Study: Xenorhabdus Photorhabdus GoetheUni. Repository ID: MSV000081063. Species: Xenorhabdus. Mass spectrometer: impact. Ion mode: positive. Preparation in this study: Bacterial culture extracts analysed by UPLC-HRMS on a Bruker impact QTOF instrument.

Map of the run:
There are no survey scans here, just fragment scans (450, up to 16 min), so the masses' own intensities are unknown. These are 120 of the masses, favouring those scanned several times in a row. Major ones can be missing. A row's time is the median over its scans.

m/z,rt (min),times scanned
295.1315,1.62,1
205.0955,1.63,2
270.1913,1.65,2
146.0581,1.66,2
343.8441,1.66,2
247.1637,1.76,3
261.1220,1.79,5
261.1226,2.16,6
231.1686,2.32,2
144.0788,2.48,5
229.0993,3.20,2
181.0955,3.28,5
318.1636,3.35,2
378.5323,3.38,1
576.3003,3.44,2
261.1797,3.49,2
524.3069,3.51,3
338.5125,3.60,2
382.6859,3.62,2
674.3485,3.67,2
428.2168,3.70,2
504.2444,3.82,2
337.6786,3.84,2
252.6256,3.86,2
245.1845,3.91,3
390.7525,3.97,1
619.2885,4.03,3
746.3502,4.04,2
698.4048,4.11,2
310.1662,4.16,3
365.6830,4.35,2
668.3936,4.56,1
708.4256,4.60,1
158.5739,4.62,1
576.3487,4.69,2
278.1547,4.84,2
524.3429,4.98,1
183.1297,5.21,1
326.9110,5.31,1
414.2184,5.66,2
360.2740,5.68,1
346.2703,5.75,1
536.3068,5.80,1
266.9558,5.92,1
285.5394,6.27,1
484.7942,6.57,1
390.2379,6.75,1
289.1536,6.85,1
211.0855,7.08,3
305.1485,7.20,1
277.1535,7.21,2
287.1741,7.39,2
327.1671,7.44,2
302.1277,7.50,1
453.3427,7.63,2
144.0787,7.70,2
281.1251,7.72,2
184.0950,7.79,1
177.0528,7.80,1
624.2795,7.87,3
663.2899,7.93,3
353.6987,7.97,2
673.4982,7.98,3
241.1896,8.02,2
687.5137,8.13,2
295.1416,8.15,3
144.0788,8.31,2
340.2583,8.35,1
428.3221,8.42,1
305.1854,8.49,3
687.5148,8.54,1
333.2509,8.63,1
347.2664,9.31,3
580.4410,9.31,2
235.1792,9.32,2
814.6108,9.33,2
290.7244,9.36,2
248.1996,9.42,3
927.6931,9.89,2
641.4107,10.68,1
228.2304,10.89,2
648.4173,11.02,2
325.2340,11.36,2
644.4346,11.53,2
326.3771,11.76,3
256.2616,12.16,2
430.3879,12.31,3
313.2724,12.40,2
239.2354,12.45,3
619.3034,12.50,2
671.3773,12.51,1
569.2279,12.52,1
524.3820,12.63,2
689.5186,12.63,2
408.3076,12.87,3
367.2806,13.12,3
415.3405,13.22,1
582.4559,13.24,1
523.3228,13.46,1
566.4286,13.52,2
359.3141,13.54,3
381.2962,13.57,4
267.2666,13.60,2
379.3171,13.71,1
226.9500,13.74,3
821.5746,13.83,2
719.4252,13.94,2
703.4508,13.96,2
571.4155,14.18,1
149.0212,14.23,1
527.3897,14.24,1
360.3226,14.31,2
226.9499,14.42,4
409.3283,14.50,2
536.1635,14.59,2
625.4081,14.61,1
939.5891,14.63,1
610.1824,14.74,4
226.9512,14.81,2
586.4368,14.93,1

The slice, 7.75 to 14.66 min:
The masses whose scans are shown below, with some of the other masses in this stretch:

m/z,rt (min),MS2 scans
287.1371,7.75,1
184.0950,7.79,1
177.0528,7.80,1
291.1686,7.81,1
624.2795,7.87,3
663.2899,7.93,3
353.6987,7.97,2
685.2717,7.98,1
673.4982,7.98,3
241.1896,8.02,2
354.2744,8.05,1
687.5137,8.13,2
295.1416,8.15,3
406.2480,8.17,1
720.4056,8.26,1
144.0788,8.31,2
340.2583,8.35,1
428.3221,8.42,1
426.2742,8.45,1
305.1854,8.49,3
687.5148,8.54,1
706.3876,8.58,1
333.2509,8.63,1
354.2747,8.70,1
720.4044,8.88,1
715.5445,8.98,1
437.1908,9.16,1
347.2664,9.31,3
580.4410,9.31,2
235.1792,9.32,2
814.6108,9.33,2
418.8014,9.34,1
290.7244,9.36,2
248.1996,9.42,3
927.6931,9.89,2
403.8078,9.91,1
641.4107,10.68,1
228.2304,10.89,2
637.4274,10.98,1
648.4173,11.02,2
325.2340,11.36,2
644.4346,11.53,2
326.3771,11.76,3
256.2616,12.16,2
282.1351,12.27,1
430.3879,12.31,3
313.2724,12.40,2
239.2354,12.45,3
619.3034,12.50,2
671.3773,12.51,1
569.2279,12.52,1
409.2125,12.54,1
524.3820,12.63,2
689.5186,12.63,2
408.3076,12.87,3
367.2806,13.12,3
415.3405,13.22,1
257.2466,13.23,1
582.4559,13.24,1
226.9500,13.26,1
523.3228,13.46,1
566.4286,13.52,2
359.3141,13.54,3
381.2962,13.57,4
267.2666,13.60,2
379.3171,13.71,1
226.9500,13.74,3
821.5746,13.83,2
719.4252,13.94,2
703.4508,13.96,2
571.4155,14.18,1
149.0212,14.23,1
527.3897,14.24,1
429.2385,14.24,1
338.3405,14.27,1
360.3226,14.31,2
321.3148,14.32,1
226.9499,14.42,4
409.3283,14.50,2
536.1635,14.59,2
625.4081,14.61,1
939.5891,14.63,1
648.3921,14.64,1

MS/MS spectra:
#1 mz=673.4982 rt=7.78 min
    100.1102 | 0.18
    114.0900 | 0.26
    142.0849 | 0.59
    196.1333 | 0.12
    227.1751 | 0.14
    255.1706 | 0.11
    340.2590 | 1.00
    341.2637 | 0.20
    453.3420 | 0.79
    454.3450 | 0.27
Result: C37H65N6O5+; most likely C37H64N6O5 as [M+H]+. No structure assigned. (p = 0.86). Class: Carboxylic acids and derivatives.
Assigned peaks:
- 100.1102 C6H14N+
- 114.0900 C6H12NO+
- 142.0849 C7H12NO2+
- 196.1333 C11H18NO2+

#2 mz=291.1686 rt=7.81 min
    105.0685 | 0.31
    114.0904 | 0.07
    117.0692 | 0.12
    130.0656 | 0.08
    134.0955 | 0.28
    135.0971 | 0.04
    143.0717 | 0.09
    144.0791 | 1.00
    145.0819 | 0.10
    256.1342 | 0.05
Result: C16H23N2O3+; most likely C16H22N2O3 as [M+H]+. No structure assigned. (p = 0.93). Class: Indoles and derivatives.
Assigned peaks:
- 105.0685 C8H9+
- 114.0904 C6H12NO+
- 117.0692 C9H9+
- 130.0656 C9H8N+
- 134.0955 C9H12N+
- 144.0791 C10H10N+

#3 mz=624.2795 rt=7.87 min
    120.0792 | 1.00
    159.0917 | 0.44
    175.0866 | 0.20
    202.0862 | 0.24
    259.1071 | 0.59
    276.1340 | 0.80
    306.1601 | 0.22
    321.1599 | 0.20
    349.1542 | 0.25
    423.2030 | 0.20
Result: [M+H]+ of C35H37N5O6; a weak lead is CC1OC(=O)CCNC(=O)C(Cc2c[nH]c3ccccc23)NC(=O)C(Cc2ccccc2)NC(=O)C1NC(=O)Cc1ccccc1 or something close to it. (p = 0.52).
Candidates for C35H37N5O6 [M+H]+, with the chance of each:
- CC1OC(=O)CCNC(=O)C(Cc2c[nH]c3ccccc23)NC(=O)C(Cc2ccccc2)NC(=O)C1NC(=O)Cc1ccccc1: 38%
- CC1OC(=O)CCNC(=O)C(Cc2ccccc2)NC(=O)C(Cc2c[nH]c3ccccc23)NC(=O)C1NC(=O)Cc1ccccc1: 7%
- other: 55%
Assigned peaks:
- 120.0792 C8H10N+
- 159.0917 C10H11N2+
- 175.0866 C10H11N2O+
- 202.0862 C12H12NO2+

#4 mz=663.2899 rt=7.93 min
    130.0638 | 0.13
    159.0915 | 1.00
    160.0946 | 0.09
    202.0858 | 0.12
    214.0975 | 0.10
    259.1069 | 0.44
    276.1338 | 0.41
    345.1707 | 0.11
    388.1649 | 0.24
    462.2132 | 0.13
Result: Neutral formula C37H38N6O6 ([M+H]+); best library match Xenematide A, SMILES C1(NC(=O)Cc2ccccc2)C(=O)NC(Cc2c[nH]c3ccccc23)C(=O)NC(Cc2c[nH]c3ccccc23)C(=O)NCCC(=O)OC1C. (Organic acids and derivatives / Peptidomimetics).
Assigned peaks:
- 130.0638 C9H8N+ indolylmethyl (quinolinium)
- 159.0915 C10H11N2+ tryptophan immonium
- 202.0858 C12H12NO2+

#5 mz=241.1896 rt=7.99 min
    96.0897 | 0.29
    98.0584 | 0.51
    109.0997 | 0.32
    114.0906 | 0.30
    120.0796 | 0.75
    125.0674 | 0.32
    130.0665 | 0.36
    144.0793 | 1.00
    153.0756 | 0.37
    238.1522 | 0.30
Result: Candidate ion formulas, none certain: C13H25N2O2+ 0.16. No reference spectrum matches.

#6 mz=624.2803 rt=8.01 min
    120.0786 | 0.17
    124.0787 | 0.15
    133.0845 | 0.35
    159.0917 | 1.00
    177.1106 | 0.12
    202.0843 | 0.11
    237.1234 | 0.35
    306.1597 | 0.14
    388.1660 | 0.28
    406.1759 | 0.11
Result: [M+H]+ of C35H37N5O6; a weak lead is CC1OC(=O)CCNC(=O)C(Cc2ccccc2)NC(=O)C(Cc2c[nH]c3ccccc23)NC(=O)C1NC(=O)Cc1ccccc1 or something close to it. (p = 0.51).
Candidates for C35H37N5O6 [M+H]+, with the chance of each:
- CC1OC(=O)CCNC(=O)C(Cc2ccccc2)NC(=O)C(Cc2c[nH]c3ccccc23)NC(=O)C1NC(=O)Cc1ccccc1: 40%
- CC1OC(=O)CCNC(=O)C(Cc2c[nH]c3ccccc23)NC(=O)C(Cc2ccccc2)NC(=O)C1NC(=O)Cc1ccccc1: 10%
- other: 50%
Assigned peaks:
- 120.0786 C8H10N+
- 159.0917 C10H11N2+
- 202.0843 C12H12NO2+

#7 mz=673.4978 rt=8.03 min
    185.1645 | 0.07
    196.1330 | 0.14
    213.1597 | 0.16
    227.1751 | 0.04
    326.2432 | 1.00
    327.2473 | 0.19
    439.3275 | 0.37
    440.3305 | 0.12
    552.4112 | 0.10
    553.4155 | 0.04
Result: C37H65N6O5+; most likely C37H64N6O5 as [M+H]+. No structure assigned. (p = 0.98). Class: Carboxylic acids and derivatives.
Candidates for C37H64N6O5 [M+H]+, with the chance of each:
- CNC(C(=O)NC(C(=O)N(C)C(C(=O)N(C)C(C(=O)N(C)C(C(=O)NCCc1ccccc1)C(C)C)C(C)C)C(C)C)C(C)C)C(C)C: 50%
- other: 50%
Assigned peaks:
- 185.1645 C10H21N2O+
- 196.1330 C11H18NO2+

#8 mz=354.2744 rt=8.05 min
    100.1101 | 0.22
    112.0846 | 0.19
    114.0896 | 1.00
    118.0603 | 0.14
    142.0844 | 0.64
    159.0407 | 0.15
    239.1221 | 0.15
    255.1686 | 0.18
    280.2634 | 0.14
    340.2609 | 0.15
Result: Fragments with one fitting formula: 100.1101 C6H14N+. Candidate ion formulas, none certain: C19H36N3O3+ 0.19. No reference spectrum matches.

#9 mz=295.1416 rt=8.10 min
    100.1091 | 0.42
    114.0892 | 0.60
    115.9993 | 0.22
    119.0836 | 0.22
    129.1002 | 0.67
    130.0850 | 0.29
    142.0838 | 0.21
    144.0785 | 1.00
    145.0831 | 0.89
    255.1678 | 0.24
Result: Formula: undetermined. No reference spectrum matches.

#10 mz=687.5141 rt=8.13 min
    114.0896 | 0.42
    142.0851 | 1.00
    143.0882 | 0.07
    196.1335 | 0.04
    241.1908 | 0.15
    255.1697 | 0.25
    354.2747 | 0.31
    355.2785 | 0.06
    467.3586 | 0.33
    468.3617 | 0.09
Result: Best ion formula, uncertain: C38H67N6O5+. (p = 0.69).
Assigned peaks:
- 114.0896 C6H12NO+
- 142.0851 C7H12NO2+
- 196.1335 C11H18NO2+

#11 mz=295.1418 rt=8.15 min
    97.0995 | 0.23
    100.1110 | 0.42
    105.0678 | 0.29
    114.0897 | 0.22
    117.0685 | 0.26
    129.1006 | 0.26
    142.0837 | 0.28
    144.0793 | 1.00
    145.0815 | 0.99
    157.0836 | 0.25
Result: Fragments with one fitting formula: 100.1110 C6H14N+, 97.0995 C7H13+. Formula: undetermined. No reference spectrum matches.

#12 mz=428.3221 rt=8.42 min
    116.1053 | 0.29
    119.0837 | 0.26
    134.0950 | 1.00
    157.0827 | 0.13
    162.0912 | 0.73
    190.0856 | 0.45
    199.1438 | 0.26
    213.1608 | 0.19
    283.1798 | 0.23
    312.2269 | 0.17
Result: Candidate ion formulas, none certain: C26H42N3O2+ 0.36. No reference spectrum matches.

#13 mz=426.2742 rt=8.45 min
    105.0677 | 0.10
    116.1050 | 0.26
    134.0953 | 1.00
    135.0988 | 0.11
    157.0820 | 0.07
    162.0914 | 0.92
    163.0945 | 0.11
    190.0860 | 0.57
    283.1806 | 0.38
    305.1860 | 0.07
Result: Level 3: related to the [M+H]+ ion of xenortide A, CNC(CC(C)C)C(=O)N(C)C(Cc1ccccc1)C(=O)NCCc1ccccc1, with +O (+15.9949 Da). (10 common, 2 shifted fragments) Ion C25H36N3O3+, neutral C25H35N3O3. Most simply an extra oxygen (hydroxylated or oxidized form), position undetermined. The link is tentative.
Assigned peaks:
- 105.0677 C8H9+
- 116.1050 C6H14NO+
- 134.0953 C9H12N+
- 162.0914 C10H12NO+
- 190.0860 C11H12NO2+
- 283.1806 C18H23N2O+

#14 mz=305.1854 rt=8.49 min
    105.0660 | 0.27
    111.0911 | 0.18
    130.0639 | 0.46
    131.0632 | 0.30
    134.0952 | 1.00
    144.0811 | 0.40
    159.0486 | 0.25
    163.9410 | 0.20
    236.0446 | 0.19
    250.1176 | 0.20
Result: Fragments with one fitting formula: 111.0911 C6H11N2+. Candidate ion formulas, none certain: C17H25N2O3+ 0.17. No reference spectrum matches.

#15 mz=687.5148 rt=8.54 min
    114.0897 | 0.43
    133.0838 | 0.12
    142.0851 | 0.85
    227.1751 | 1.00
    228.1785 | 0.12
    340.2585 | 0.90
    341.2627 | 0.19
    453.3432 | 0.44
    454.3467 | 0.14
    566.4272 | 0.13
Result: [M+H]+ of C38H66N6O5; a weak lead is CNC(C(=O)N(C)C(C(=O)N(C)C(C(=O)N(C)C(C(=O)N(C)C(C(=O)NCCc1ccccc1)C(C)C)C(C)C)C(C)C)C(C)C)C(C)C or something close to it. (p = 0.52). Class: Carboxylic acids and derivatives.
Candidates for C38H66N6O5 [M+H]+, with the chance of each:
- CNC(C(=O)N(C)C(C(=O)N(C)C(C(=O)N(C)C(C(=O)N(C)C(C(=O)NCCc1ccccc1)C(C)C)C(C)C)C(C)C)C(C)C)C(C)C: 35%
- CNC(CC(C)C)C(=O)NC(C(=O)N(C)C(C(=O)N(C)C(C(=O)N(C)C(C(=O)NCCc1ccccc1)C(C)C)C(C)C)C(C)C)C(C)C: 4%
- other: 61%
Assigned peaks:
- 114.0897 C6H12NO+
- 142.0851 C7H12NO2+

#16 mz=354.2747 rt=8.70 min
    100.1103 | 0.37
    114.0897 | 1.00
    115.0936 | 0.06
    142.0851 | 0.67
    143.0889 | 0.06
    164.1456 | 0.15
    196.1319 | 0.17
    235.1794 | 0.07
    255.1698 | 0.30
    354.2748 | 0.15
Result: Fragments with one fitting formula: 100.1103 C6H14N+. Candidate ion formulas, none certain: C19H36N3O3+ 0.21. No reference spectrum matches.

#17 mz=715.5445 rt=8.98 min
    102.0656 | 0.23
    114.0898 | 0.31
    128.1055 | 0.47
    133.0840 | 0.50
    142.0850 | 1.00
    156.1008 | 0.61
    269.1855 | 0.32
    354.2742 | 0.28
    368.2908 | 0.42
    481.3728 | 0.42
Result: Formula: undetermined. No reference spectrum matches.

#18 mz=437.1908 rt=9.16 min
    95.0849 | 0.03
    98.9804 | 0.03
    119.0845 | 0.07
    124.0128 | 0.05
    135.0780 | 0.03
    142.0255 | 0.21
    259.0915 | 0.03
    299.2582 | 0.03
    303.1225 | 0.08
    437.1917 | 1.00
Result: Best ion formula, uncertain: C24H30NaO6+. (p = 0.66).
Assigned peaks:
- 95.0849 C7H11+
- 119.0845 C9H11+
- 303.1225 C17H19O5+
- 437.1917 precursor

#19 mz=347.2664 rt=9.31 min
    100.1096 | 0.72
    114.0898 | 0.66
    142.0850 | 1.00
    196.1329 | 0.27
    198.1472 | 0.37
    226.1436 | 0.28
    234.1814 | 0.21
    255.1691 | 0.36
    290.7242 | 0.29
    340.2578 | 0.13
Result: Best ion formula, uncertain: C21H35N2O2+. (p = 0.57).
Candidates for C21H34N2O2 [M+H]+, with the chance of each:
- CC(C)C(C(=O)Nc1cc(C(C)(C)C)cc(C(C)(C)C)c1)N(C)C=O: 21%
- other: 79%
Assigned peaks:
- 100.1096 C6H14N+
- 114.0898 C6H12NO+
- 142.0850 C7H12NO2+
- 196.1329 C11H18NO2+
- 198.1472 C11H20NO2+
- 234.1814 C15H24NO+
- 255.1691 C18H23O+

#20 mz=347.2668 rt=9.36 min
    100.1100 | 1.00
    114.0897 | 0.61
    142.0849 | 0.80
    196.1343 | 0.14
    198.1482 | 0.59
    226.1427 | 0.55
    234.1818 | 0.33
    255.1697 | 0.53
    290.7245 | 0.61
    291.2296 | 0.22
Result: Best ion formula, uncertain: C21H35N2O2+. (p = 0.57).
Candidates for C21H34N2O2 [M+H]+, with the chance of each:
- CC(C)C(C(=O)Nc1cc(C(C)(C)C)cc(C(C)(C)C)c1)N(C)C=O: 21%
- other: 79%
Assigned peaks:
- 100.1100 C6H14N+
- 114.0897 C6H12NO+
- 142.0849 C7H12NO2+
- 198.1482 C11H20NO2+
- 234.1818 C15H24NO+
- 255.1697 C18H23O+
- 291.2296 C19H31O2+

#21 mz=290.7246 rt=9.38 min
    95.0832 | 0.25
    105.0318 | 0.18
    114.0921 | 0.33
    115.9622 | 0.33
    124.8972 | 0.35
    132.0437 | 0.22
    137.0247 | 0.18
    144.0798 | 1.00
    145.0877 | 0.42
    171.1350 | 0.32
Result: Formula: undetermined. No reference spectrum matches.

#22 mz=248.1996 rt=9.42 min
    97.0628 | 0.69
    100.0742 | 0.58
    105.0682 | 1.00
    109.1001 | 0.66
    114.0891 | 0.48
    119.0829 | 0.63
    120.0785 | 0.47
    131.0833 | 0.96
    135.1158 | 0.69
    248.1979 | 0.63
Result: Tentatively 10-phenyldecanamide, NC(=O)CCCCCCCCCc1ccccc1 (C16H25NO, [M+H]+). (p = 0.62). Class: Benzene and substituted derivatives.
Candidates for C16H25NO [M+H]+, with the chance of each:
- 10-phenyldecanamide, NC(=O)CCCCCCCCCc1ccccc1: 62%
- other: 38%
Assigned peaks:
- 97.0628 C6H9O+
- 100.0742 C5H10NO+
- 105.0682 C8H9+
- 109.1001 C8H13+
- 114.0891 C6H12NO+
- 119.0829 C9H11+
- 120.0785 C8H10N+
- 131.0833 C10H11+
- 135.1158 C10H15+
- 248.1979 precursor

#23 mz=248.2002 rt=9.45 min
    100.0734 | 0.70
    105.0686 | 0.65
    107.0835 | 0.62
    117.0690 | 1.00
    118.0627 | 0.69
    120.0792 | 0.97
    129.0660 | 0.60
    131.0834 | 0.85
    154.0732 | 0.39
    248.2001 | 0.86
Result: Tentatively 10-phenyldecanamide, NC(=O)CCCCCCCCCc1ccccc1 (C16H25NO, [M+H]+). (p = 0.62). Class: Benzene and substituted derivatives.
Candidates for C16H25NO [M+H]+, with the chance of each:
- 10-phenyldecanamide, NC(=O)CCCCCCCCCc1ccccc1: 62%
- other: 38%
Assigned peaks:
- 100.0734 C5H10NO+
- 105.0686 C8H9+
- 107.0835 C8H11+
- 117.0690 C9H9+
- 118.0627 C8H8N+
- 120.0792 C8H10N+
- 131.0834 C10H11+
- 248.2001 precursor

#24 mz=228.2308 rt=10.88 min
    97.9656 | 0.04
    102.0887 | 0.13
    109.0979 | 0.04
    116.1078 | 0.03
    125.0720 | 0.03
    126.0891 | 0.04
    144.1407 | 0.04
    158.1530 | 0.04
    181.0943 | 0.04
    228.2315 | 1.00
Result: Best ion formula, uncertain: C14H30NO+.

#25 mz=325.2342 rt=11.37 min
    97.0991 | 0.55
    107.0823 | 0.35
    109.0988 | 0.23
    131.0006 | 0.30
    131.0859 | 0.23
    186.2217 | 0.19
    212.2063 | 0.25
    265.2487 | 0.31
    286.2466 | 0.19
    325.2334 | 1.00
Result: Fragments with one fitting formula: 97.0991 C7H13+. Formula: undetermined. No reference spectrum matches.

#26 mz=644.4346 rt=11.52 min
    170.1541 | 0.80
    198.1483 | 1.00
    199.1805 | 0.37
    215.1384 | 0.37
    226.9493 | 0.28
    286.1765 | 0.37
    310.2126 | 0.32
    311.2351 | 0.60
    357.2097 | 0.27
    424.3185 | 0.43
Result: Fragments with one fitting formula: 170.1541 C10H20NO+. Formula: undetermined. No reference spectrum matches.

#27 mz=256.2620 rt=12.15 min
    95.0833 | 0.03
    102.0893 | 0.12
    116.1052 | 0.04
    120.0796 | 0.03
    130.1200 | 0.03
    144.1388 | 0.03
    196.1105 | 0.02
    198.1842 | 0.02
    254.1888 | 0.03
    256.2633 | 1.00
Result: C16H34NO+; most likely C16H33NO as [M+H]+. No structure assigned. (p = 0.94). Class: Fatty Acyls.
Candidates for C16H33NO [M+H]+, with the chance of each:
- Palmitamide, CCCCCCCCCCCCCCCC(N)=O: 10%
- N,N-dimethyltetradecanamide, CCCCCCCCCCCCCC(=O)N(C)C: 5%
- N-methylpentadecanamide, CCCCCCCCCCCCCCC(=O)NC: 4%
- other: 81%
Assigned peaks:
- 95.0833 C7H11+
- 102.0893 C5H12NO+
- 116.1052 C6H14NO+
- 130.1200 C7H16NO+
- 198.1842 C12H24NO+
- 256.2633 precursor

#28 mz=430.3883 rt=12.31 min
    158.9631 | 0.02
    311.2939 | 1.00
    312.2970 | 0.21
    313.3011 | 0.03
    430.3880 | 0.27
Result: [M]+ of C25H52NO4; a weak lead is bis(2-hydroxyethyl)-methyl-(2-octadecanoyloxyethyl)azanium, CCCCCCCCCCCCCCCCCC(=O)OCC[N+](C)(CCO)CCO or something close to it. (p = 0.62).
Assigned peaks:
- 311.2939 C20H39O2+
- 430.3880 precursor

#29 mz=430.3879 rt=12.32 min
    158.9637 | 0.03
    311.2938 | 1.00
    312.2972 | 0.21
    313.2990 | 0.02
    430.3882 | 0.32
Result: [M]+ of C25H52NO4; a weak lead is bis(2-hydroxyethyl)-methyl-(2-octadecanoyloxyethyl)azanium, CCCCCCCCCCCCCCCCCC(=O)OCC[N+](C)(CCO)CCO or something close to it. (p = 0.62).
Assigned peaks:
- 311.2938 C20H39O2+
- 430.3882 precursor

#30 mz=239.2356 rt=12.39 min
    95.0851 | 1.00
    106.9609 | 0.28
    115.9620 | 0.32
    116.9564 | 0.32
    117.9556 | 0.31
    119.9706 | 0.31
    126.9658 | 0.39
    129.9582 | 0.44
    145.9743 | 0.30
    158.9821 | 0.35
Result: Best ion formula, uncertain: C16H31O+. Some main peaks are unassigned, so the spectrum may be mixed.

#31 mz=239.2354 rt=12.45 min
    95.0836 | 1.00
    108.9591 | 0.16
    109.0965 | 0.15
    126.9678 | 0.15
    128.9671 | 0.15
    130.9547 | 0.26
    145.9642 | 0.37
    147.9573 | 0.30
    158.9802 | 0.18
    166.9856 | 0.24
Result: Best ion formula, uncertain: C16H31O+. Some main peaks are unassigned, so the spectrum may be mixed.

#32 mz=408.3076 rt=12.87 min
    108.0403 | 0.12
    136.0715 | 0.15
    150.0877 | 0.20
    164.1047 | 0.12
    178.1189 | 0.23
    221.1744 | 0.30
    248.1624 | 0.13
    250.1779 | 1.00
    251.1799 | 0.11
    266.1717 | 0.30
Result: Candidate ion formulas, none certain: C24H42NO4+ 0.69. Assuming C24H42NO4+: fragment formulas: 266.1717 C15H24NO3+, 250.1779 C15H24NO2+, 248.1624 C15H22NO2+, 221.1744 C11H25O4+, 164.1047 C10H14NO+. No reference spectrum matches.

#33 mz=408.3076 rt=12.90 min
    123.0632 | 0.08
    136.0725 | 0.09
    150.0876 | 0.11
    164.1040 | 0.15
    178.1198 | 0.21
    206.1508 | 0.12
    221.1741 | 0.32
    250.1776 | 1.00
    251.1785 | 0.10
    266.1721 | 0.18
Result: Candidate ion formulas, none certain: C24H42NO4+ 0.68. Assuming C24H42NO4+: peaks explained: 266.1721 C15H24NO3+, 250.1776 C15H24NO2+, 221.1741 C11H25O4+, 206.1508 C13H20NO+, 178.1198 C11H16NO+, 164.1040 C10H14NO+, 123.0632 C4H11O4+. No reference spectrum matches.

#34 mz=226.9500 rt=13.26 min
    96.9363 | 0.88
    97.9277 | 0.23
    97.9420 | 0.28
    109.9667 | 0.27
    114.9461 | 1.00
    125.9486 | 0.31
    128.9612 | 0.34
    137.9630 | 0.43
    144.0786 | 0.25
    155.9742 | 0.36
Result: Formula: undetermined. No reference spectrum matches.

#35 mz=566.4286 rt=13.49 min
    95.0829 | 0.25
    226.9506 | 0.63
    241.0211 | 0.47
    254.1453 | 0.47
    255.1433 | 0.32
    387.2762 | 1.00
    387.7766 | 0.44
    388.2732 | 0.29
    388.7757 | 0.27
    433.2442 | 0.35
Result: Formula: undetermined. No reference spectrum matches.

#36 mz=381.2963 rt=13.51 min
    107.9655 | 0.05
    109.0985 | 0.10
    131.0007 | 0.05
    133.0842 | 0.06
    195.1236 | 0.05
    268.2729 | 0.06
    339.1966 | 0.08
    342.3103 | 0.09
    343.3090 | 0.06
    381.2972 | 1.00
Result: The ion is C21H42NaO4+. This ion alone may not settle the call.

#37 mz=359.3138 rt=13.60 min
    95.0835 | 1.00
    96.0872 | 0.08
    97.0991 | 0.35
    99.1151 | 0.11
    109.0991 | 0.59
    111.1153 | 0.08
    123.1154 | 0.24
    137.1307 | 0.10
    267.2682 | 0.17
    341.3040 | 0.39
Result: Lipid MG 18:0 (C21H42O4, [M+H]+); chains and positions are not fixed. (p = 0.90).
Assigned peaks:
- 95.0835 C7H11+
- 97.0991 C7H13+
- 99.1151 C7H15+
- 109.0991 C8H13+
- 111.1153 C8H15+
- 123.1154 C9H15+
- 137.1307 C10H17+
- 267.2682 C18H35O+
- 341.3040 C21H41O3+

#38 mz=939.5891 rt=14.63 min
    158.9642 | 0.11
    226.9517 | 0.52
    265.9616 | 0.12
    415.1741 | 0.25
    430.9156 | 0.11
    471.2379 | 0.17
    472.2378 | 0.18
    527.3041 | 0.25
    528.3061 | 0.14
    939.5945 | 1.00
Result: Best ion formula, uncertain: C56H84NaO10+. This spectrum alone may not be enough to confirm it. (p = 0.57).
Candidates for C56H84O10 [M+Na]+, with the chance of each:
- CC(C)(C)c1cc(CCC(=O)OCC(CO)(COC(=O)CCc2cc(C(C)(C)C)c(O)c(C(C)(C)C)c2)COC(=O)CCc2cc(C(C)(C)C)c(O)c(C(C)(C)C)c2)cc(C(C)(C)C)c1O: 23%
- COCC(COC(=O)CCc1cc(C(C)C)c(O)c(C(C)(C)C)c1)(COC(=O)CCc1cc(C(C)(C)C)c(O)c(C(C)(C)C)c1)COC(=O)CCc1cc(C(C)(C)C)c(O)c(C(C)(C)C)c1: 4%
- other: 73%
Assigned peaks:
- 415.1741 C23H27O7+
- 471.2379 C27H35O7+
- 527.3041 C33H44NaO4+
- 939.5945 precursor

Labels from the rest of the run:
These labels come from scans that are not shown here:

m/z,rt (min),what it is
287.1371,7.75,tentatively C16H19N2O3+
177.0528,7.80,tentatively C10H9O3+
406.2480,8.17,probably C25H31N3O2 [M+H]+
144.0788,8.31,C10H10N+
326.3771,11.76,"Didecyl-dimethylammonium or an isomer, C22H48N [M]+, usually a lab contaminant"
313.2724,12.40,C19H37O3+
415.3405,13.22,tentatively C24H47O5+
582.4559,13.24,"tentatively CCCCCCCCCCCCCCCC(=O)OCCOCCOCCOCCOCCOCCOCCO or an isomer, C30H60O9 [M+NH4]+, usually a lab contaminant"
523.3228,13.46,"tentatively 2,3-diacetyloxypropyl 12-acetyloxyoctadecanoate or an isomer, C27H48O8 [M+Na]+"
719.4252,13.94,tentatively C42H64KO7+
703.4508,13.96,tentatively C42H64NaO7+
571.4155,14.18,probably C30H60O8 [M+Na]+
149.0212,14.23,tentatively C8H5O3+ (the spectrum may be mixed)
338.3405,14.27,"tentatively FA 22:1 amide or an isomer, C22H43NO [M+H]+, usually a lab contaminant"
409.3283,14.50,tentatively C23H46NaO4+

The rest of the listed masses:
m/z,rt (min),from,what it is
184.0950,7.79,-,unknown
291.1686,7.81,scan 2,probably C16H22N2O3 [M+H]+
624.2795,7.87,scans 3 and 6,"tentatively CC1OC(=O)CCNC(=O)C(Cc2c[nH]c3ccccc23)NC(=O)C(Cc2ccccc2)NC(=O)C1NC(=O)Cc1ccccc1 or an isomer, C35H37N5O6 [M+H]+"
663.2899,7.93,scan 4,"putatively Xenematide A, C37H38N6O6 [M+H]+"
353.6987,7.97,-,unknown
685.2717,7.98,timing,probably [M+Na]+ of the molecule that gives 663.2899 (putatively Xenematide A)
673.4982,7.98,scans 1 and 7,probably C37H64N6O5 [M+H]+
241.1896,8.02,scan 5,unknown
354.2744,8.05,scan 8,unknown
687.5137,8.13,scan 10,tentatively C38H67N6O5+
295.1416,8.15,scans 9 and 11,unknown
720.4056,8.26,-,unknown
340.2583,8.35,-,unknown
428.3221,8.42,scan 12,unknown
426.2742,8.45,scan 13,probably C25H35N3O3 [M+H]+
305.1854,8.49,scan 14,unknown
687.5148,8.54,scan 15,"tentatively CNC(C(=O)N(C)C(C(=O)N(C)C(C(=O)N(C)C(C(=O)N(C)C(C(=O)NCCc1ccccc1)C(C)C)C(C)C)C(C)C)C(C)C)C(C)C or an isomer, C38H66N6O5 [M+H]+"
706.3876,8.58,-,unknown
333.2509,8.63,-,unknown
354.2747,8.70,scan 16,unknown
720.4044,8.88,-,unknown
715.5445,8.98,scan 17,unknown
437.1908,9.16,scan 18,tentatively C24H30NaO6+
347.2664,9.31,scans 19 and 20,tentatively C21H35N2O2+
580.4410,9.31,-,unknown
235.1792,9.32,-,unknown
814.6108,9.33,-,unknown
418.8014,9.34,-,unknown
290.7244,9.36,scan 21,unknown
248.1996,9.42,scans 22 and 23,"tentatively 10-phenyldecanamide, C16H25NO [M+H]+"
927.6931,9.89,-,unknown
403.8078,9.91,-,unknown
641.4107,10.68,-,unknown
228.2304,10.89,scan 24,tentatively C14H30NO+
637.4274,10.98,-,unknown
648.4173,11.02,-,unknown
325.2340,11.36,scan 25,unknown
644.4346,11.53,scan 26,unknown
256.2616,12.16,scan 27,probably C16H33NO [M+H]+
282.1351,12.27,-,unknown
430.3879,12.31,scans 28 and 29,"tentatively bis(2-hydroxyethyl)-methyl-(2-octadecanoyloxyethyl)azanium or an isomer, C25H52NO4 [M]+, usually a lab contaminant"
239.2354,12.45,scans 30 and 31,tentatively C16H31O+ (the spectrum may be mixed)
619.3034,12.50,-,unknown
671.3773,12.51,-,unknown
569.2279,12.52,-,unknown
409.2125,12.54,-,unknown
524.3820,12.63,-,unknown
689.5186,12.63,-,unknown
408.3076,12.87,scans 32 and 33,unknown
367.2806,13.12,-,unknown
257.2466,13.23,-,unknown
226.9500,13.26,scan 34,unknown
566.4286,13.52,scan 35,unknown
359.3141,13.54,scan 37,"MG 18:0, C21H42O4 [M+H]+"
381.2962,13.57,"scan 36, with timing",probably [M+Na]+ of the molecule that gives 359.3141 (MG 18:0)
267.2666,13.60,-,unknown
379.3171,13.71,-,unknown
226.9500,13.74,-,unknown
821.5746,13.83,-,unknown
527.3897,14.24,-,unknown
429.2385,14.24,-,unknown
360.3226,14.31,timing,"probably [M+Na]+ of the molecule that gives 338.3405 (tentatively FA 22:1 amide or an isomer), usually a lab contaminant"
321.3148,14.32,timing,"probably [M+H-NH3]+ of the molecule that gives 338.3405 (tentatively FA 22:1 amide or an isomer), usually a lab contaminant"
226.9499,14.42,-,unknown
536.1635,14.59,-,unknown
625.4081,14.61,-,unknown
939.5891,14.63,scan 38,tentatively C56H84NaO10+
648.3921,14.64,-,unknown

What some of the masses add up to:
- At 7.93 min, 2 masses probably come from one molecule, putatively Xenematide A (C37H38N6O6): 663.2899 [M+H]+ and 685.2717 [M+Na]+.
- At 13.54 min, 2 masses probably come from one molecule, MG 18:0 (C21H42O4): 359.3141 [M+H]+ and 381.2962 [M+Na]+.
- At 14.27 min, 3 masses probably come from one molecule, tentatively FA 22:1 amide or an isomer (C22H43NO), usually a lab contaminant: 338.3405 [M+H]+, 360.3226 [M+Na]+ and 321.3148 [M+H-NH3]+.